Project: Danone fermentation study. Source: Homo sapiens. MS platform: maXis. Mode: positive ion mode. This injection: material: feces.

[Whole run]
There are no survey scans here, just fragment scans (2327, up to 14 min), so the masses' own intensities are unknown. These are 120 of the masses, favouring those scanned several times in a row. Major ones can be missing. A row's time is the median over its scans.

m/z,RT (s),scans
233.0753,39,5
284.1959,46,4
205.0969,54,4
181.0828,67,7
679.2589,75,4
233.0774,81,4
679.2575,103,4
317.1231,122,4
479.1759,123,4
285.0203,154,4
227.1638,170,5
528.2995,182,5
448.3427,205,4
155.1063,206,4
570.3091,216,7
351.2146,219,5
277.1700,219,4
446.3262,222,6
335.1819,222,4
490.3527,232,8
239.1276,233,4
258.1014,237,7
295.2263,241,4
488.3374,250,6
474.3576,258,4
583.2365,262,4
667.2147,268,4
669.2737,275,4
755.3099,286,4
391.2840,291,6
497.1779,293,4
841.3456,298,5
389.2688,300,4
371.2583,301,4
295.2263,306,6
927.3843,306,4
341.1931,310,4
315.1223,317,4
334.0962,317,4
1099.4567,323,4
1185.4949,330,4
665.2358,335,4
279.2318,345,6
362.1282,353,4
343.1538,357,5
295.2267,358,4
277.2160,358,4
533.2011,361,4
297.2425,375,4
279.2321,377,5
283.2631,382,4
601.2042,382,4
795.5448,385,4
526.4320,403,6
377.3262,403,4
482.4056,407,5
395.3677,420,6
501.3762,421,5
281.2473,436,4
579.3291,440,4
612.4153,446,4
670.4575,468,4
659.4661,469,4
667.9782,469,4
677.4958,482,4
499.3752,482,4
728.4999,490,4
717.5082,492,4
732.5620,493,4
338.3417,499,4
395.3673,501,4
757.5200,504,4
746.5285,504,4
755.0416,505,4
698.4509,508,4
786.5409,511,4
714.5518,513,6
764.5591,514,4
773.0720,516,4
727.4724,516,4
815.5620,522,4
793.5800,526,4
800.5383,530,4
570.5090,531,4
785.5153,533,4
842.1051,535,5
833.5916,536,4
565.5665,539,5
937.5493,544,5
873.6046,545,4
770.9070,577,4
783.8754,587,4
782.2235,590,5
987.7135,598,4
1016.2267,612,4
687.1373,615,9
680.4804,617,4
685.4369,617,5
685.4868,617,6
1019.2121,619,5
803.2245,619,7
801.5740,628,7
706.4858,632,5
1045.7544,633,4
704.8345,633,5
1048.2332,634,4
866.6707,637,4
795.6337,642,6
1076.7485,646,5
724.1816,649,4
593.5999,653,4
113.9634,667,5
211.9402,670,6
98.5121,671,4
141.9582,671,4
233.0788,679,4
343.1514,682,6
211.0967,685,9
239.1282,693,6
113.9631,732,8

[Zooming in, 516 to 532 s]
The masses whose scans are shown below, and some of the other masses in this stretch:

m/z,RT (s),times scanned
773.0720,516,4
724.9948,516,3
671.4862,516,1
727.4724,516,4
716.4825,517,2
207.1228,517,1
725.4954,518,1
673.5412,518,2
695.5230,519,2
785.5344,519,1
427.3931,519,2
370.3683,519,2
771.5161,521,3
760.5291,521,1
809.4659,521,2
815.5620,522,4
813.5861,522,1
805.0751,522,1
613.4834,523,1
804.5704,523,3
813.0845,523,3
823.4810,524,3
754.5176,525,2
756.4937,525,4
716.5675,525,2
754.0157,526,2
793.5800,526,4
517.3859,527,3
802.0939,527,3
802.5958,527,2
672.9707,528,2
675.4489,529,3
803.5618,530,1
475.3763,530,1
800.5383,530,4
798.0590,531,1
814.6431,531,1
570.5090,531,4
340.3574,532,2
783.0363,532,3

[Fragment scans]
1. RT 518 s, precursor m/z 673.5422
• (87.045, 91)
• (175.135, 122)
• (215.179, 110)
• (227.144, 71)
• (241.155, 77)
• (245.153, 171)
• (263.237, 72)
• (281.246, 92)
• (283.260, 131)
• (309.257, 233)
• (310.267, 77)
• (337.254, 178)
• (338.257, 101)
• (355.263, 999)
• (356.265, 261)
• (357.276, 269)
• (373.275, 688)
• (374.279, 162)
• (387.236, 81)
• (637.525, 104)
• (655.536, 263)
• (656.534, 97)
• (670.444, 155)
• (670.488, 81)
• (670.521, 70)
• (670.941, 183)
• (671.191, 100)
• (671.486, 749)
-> The ion is C42H73O6+. This scan alone may not settle the call.

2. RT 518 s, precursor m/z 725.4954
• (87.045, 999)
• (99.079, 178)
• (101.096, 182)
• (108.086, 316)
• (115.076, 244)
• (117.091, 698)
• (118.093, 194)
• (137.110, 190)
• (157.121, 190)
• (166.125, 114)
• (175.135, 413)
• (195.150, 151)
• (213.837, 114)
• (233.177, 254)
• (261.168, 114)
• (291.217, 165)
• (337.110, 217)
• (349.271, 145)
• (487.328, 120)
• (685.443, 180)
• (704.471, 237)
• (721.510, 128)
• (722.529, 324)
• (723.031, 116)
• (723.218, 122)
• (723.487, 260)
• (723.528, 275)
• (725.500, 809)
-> Ion formula probably C39H74KO9+. Another ion of the same compound would help confirm this.

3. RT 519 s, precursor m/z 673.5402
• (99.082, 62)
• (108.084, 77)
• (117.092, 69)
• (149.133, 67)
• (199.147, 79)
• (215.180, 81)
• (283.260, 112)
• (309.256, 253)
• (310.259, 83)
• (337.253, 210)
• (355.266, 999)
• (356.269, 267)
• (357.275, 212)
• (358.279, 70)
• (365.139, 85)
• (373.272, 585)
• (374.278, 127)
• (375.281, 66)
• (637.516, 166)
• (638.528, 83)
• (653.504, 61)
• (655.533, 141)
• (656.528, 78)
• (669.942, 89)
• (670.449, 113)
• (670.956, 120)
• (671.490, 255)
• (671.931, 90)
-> The ion is C42H73O6+. This scan alone may not settle the call.

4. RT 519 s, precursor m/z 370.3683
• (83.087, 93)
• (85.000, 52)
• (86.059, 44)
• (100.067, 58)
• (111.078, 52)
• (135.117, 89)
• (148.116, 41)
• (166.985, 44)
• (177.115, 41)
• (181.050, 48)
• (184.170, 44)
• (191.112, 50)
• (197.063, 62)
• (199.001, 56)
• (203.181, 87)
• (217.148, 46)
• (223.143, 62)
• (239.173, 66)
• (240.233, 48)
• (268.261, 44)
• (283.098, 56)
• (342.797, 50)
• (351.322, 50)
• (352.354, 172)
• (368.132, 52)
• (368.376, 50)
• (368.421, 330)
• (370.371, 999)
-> By mass alone: 135.117 C10H15+, 86.059 C4H8NO+.

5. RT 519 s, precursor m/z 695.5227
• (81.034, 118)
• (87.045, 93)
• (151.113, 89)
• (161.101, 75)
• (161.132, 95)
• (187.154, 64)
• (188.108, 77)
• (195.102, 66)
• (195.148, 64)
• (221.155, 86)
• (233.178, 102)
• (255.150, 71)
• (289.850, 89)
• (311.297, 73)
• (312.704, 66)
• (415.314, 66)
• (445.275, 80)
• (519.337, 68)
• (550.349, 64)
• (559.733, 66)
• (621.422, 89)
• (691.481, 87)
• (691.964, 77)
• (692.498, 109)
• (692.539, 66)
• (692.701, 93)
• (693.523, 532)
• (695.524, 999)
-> Ion formula probably C42H72NaO6+. Another ion of the same compound would help confirm this.

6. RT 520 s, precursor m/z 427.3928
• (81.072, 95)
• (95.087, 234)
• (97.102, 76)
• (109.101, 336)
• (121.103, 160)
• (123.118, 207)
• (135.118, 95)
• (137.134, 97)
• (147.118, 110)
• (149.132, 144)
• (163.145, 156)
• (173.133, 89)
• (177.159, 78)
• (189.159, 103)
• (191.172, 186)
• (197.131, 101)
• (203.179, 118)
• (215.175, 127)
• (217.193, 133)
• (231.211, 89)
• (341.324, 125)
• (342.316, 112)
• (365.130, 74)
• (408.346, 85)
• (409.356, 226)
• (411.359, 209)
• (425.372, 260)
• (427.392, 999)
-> The ion is C30H51O+.

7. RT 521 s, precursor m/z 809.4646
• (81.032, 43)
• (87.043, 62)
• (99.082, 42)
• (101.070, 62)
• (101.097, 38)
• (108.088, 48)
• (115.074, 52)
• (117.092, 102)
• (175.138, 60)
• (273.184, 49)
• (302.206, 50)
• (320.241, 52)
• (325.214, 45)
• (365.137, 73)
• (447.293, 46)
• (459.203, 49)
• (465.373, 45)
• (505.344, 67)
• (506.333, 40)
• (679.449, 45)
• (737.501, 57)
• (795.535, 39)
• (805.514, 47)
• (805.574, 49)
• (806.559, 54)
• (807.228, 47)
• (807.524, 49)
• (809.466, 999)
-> Ion formula probably C43H69O14+. This scan alone may not settle the call.

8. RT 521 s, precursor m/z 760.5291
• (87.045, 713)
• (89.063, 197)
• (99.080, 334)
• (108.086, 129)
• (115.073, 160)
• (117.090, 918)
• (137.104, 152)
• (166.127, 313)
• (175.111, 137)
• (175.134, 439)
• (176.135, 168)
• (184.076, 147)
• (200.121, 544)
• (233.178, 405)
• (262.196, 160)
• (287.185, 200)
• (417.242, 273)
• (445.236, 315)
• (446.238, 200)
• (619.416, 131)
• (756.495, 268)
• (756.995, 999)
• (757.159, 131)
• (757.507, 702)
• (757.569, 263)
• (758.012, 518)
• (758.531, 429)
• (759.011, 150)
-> By mass alone: 87.045 C4H7O2+.

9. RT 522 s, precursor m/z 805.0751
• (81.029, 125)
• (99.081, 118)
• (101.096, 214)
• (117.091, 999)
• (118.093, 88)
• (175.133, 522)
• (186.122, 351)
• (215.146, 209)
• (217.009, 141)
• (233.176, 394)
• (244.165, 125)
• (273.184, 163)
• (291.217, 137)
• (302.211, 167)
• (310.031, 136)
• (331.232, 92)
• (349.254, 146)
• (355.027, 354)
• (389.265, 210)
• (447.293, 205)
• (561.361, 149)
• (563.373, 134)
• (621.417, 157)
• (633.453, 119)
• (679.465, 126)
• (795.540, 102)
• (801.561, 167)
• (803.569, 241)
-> By mass alone: 101.096 C6H13O+, 99.081 C6H11O+.

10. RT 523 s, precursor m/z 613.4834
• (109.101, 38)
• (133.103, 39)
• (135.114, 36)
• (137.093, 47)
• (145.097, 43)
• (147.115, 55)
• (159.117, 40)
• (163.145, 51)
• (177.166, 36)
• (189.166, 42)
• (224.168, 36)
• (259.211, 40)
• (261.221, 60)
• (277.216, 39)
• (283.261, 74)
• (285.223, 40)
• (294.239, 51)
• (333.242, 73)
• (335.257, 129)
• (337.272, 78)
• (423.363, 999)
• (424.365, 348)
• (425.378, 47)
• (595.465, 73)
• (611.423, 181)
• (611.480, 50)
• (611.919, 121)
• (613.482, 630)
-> Ion C39H65O5+, likely [M+H]+ of C39H64O5; structure open. (p = 0.79).
Peak assignments:
- 613.482: C39H65O5+ precursor
- 425.378: C30H49O+
- 423.363: C30H47O+
- 337.272: C21H37O3+
- 335.257: C21H35O3+
- 333.242: C21H33O3+
- 261.221: C18H29O+
- 159.117: C12H15+

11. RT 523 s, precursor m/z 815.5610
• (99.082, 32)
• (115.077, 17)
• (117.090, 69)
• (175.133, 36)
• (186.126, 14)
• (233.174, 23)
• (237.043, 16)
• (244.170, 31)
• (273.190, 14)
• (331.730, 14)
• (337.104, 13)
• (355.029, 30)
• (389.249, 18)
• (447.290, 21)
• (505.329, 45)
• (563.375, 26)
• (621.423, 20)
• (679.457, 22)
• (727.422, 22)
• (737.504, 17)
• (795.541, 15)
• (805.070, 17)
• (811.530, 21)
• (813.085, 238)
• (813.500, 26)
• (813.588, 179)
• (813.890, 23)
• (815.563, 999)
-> Ion formula probably C42H82NNaO10P+. What was isolated is the M+1 isotope of that ion.

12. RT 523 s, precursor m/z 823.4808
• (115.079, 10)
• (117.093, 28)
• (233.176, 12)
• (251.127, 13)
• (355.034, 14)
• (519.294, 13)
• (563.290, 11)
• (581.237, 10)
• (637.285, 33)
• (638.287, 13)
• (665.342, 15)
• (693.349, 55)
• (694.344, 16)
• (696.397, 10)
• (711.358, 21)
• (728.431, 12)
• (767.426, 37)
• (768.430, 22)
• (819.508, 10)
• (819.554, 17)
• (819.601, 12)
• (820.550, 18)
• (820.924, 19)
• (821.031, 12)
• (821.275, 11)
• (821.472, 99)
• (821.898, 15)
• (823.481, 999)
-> Ion formula probably C42H72NaO14+. This scan alone may not settle the call.

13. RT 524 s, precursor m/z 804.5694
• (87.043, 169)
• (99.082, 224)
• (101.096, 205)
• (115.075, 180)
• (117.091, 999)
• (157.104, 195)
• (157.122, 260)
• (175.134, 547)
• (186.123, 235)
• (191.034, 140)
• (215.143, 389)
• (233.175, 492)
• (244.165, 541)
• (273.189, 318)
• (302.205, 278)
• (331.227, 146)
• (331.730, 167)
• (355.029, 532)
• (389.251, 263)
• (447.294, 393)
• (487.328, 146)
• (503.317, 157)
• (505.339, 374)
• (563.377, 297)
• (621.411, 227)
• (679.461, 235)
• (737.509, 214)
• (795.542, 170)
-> By mass alone: 115.075 C6H11O2+, 87.043 C4H7O2+.

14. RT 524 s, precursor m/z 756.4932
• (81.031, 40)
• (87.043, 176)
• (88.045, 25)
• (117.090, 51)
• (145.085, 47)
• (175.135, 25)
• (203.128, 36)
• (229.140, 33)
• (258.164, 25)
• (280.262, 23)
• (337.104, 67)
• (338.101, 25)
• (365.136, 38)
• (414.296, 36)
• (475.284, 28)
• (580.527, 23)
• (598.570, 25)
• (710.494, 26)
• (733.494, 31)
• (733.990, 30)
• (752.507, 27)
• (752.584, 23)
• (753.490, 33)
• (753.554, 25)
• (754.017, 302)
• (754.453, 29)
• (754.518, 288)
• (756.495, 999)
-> By mass alone: 87.043 C4H7O2+.

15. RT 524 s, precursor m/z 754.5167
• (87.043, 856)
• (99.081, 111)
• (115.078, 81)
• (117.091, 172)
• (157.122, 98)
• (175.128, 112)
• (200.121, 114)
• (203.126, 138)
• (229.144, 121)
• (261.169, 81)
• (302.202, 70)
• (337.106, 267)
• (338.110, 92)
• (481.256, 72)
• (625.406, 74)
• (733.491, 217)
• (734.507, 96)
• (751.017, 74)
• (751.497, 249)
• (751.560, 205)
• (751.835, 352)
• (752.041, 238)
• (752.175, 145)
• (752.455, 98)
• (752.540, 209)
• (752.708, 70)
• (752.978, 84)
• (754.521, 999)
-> By mass alone: 99.081 C6H11O+, 87.043 C4H7O2+.

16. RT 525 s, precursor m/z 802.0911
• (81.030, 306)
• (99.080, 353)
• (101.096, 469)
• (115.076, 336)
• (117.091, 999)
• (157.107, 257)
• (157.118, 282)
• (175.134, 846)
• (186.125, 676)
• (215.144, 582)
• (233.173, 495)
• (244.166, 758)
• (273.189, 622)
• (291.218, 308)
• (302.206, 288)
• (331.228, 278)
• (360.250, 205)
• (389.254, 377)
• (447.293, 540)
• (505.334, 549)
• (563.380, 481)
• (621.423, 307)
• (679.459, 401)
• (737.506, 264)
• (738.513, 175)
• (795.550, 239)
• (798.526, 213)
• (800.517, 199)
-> By mass alone: 115.076 C6H11O2+.

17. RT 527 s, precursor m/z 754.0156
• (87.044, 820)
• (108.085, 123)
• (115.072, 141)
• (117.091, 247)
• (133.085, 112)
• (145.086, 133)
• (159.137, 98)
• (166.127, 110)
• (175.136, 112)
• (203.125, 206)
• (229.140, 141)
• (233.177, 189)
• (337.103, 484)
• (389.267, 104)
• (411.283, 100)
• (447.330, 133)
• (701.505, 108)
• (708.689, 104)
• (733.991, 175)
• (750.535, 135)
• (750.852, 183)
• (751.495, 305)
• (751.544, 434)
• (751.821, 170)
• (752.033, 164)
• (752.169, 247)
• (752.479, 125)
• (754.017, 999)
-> By mass alone: 117.091 C6H13O2+, 87.044 C4H7O2+.

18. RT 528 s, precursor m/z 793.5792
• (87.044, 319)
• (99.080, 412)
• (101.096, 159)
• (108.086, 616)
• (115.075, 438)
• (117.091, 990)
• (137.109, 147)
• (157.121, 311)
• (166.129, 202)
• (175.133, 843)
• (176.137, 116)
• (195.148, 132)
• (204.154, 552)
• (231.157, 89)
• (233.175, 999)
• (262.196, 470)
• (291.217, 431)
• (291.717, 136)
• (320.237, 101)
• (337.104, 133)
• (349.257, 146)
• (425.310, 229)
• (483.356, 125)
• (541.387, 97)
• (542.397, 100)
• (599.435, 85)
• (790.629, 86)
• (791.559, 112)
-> By mass alone: 117.091 C6H13O2+, 115.075 C6H11O2+, 87.044 C4H7O2+.

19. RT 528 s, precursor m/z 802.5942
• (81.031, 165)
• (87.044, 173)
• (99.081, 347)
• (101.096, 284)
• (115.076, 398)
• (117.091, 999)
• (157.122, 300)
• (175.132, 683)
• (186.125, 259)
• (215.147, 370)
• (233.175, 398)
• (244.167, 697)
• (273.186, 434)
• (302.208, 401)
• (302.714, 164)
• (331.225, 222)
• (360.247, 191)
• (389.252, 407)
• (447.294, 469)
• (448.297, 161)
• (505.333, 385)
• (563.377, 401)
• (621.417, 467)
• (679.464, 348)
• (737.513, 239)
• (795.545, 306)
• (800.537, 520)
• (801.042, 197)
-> By mass alone: 117.091 C6H13O2+, 99.081 C6H11O+, 87.044 C4H7O2+.

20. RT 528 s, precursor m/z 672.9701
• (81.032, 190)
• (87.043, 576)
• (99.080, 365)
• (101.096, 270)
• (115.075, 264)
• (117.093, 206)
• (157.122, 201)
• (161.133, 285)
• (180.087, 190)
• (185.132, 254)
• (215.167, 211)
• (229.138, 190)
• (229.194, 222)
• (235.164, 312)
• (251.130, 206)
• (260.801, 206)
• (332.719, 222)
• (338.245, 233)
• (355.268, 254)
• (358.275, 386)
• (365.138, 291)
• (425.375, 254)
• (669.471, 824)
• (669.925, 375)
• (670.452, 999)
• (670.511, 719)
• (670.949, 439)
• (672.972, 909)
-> By mass alone: 161.133 C12H17+, 101.096 C6H13O+.

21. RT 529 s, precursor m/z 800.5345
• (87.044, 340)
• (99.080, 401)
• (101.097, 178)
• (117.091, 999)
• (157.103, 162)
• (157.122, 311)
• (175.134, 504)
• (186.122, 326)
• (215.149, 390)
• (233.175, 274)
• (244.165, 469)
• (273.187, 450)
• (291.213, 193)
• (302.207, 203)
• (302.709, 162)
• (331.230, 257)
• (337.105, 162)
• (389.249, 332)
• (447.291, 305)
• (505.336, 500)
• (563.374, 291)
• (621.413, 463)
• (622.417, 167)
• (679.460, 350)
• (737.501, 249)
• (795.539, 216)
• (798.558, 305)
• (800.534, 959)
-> By mass alone: 117.091 C6H13O2+, 87.044 C4H7O2+.

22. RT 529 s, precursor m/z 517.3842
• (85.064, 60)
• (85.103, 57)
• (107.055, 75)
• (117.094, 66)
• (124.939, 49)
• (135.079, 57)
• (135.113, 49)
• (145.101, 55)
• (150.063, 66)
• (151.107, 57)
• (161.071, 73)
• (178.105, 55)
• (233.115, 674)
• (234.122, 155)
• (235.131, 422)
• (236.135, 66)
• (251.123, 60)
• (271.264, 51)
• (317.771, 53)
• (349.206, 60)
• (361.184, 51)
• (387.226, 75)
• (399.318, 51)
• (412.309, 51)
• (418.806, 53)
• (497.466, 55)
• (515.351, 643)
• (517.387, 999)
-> Ion C30H54NaO5+, likely [M+Na]+ of C30H54O5; structure open. This scan alone may not settle the call. (p = 0.80).
Peak assignments:
- 517.387: C30H54NaO5+ precursor
- 271.264: C17H35O2+
- 233.115: C12H18NaO3+
- 145.101: C11H13+
- 135.079: C7H12NaO+
- 85.064: C5H9O+

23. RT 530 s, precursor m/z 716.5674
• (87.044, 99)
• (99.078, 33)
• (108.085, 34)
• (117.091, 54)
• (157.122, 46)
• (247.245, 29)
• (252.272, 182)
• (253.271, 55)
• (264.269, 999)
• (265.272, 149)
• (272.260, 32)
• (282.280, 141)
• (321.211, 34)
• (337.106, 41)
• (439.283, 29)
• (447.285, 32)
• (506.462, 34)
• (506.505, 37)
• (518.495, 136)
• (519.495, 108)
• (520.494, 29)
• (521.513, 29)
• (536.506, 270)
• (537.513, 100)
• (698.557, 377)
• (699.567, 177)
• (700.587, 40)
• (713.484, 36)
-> [M+H]+ of C40H77NO9. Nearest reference: HexCer 34:1;O3; the fit is partial. Sum composition; the individual chains are not resolved. Belongs to hexosylceramide.
Peak assignments:
- 698.557: C40H76NO8+
- 536.506: C34H66NO3+
- 282.280: C18H36NO+
- 264.269: C18H34N+

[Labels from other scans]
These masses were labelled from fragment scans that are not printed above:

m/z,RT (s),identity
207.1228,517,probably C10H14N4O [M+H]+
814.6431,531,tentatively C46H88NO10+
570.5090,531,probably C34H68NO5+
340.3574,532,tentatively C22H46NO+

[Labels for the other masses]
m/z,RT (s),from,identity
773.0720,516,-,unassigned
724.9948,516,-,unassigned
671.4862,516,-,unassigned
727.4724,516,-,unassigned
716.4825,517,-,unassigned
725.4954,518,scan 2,tentatively C39H74KO9+
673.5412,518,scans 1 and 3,probably C42H73O6+
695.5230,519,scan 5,tentatively C42H72NaO6+
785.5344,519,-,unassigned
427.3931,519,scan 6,probably C30H51O+
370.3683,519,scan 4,unassigned
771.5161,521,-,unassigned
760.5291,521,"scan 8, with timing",probably [M+2Na-H]+ of the molecule that gives 716.5675 (tentatively HexCer 34:1;O3 or an isomer)
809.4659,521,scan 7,tentatively C43H69O14+
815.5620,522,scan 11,perhaps an isotope peak of C42H82NNaO10P+
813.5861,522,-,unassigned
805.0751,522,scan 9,unassigned
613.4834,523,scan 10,probably C39H64O5 [M+H]+
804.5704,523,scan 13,unassigned
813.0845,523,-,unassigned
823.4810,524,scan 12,tentatively C42H72NaO14+
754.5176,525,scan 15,unassigned
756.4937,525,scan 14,unassigned
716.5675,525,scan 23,"tentatively HexCer 34:1;O3 or an isomer, C40H77NO9 [M+H]+"
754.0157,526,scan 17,unassigned
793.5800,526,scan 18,unassigned
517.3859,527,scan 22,probably C30H54O5 [M+Na]+
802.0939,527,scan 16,unassigned
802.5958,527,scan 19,unassigned
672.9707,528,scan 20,unassigned
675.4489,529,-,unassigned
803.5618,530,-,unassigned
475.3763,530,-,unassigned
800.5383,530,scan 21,unassigned
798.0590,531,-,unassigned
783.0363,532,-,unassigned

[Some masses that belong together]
- At 525 s, 2 masses probably come from one molecule, tentatively HexCer 34:1;O3 or an isomer (C40H77NO9): 716.5675 [M+H]+ and 760.5291 [M+2Na-H]+.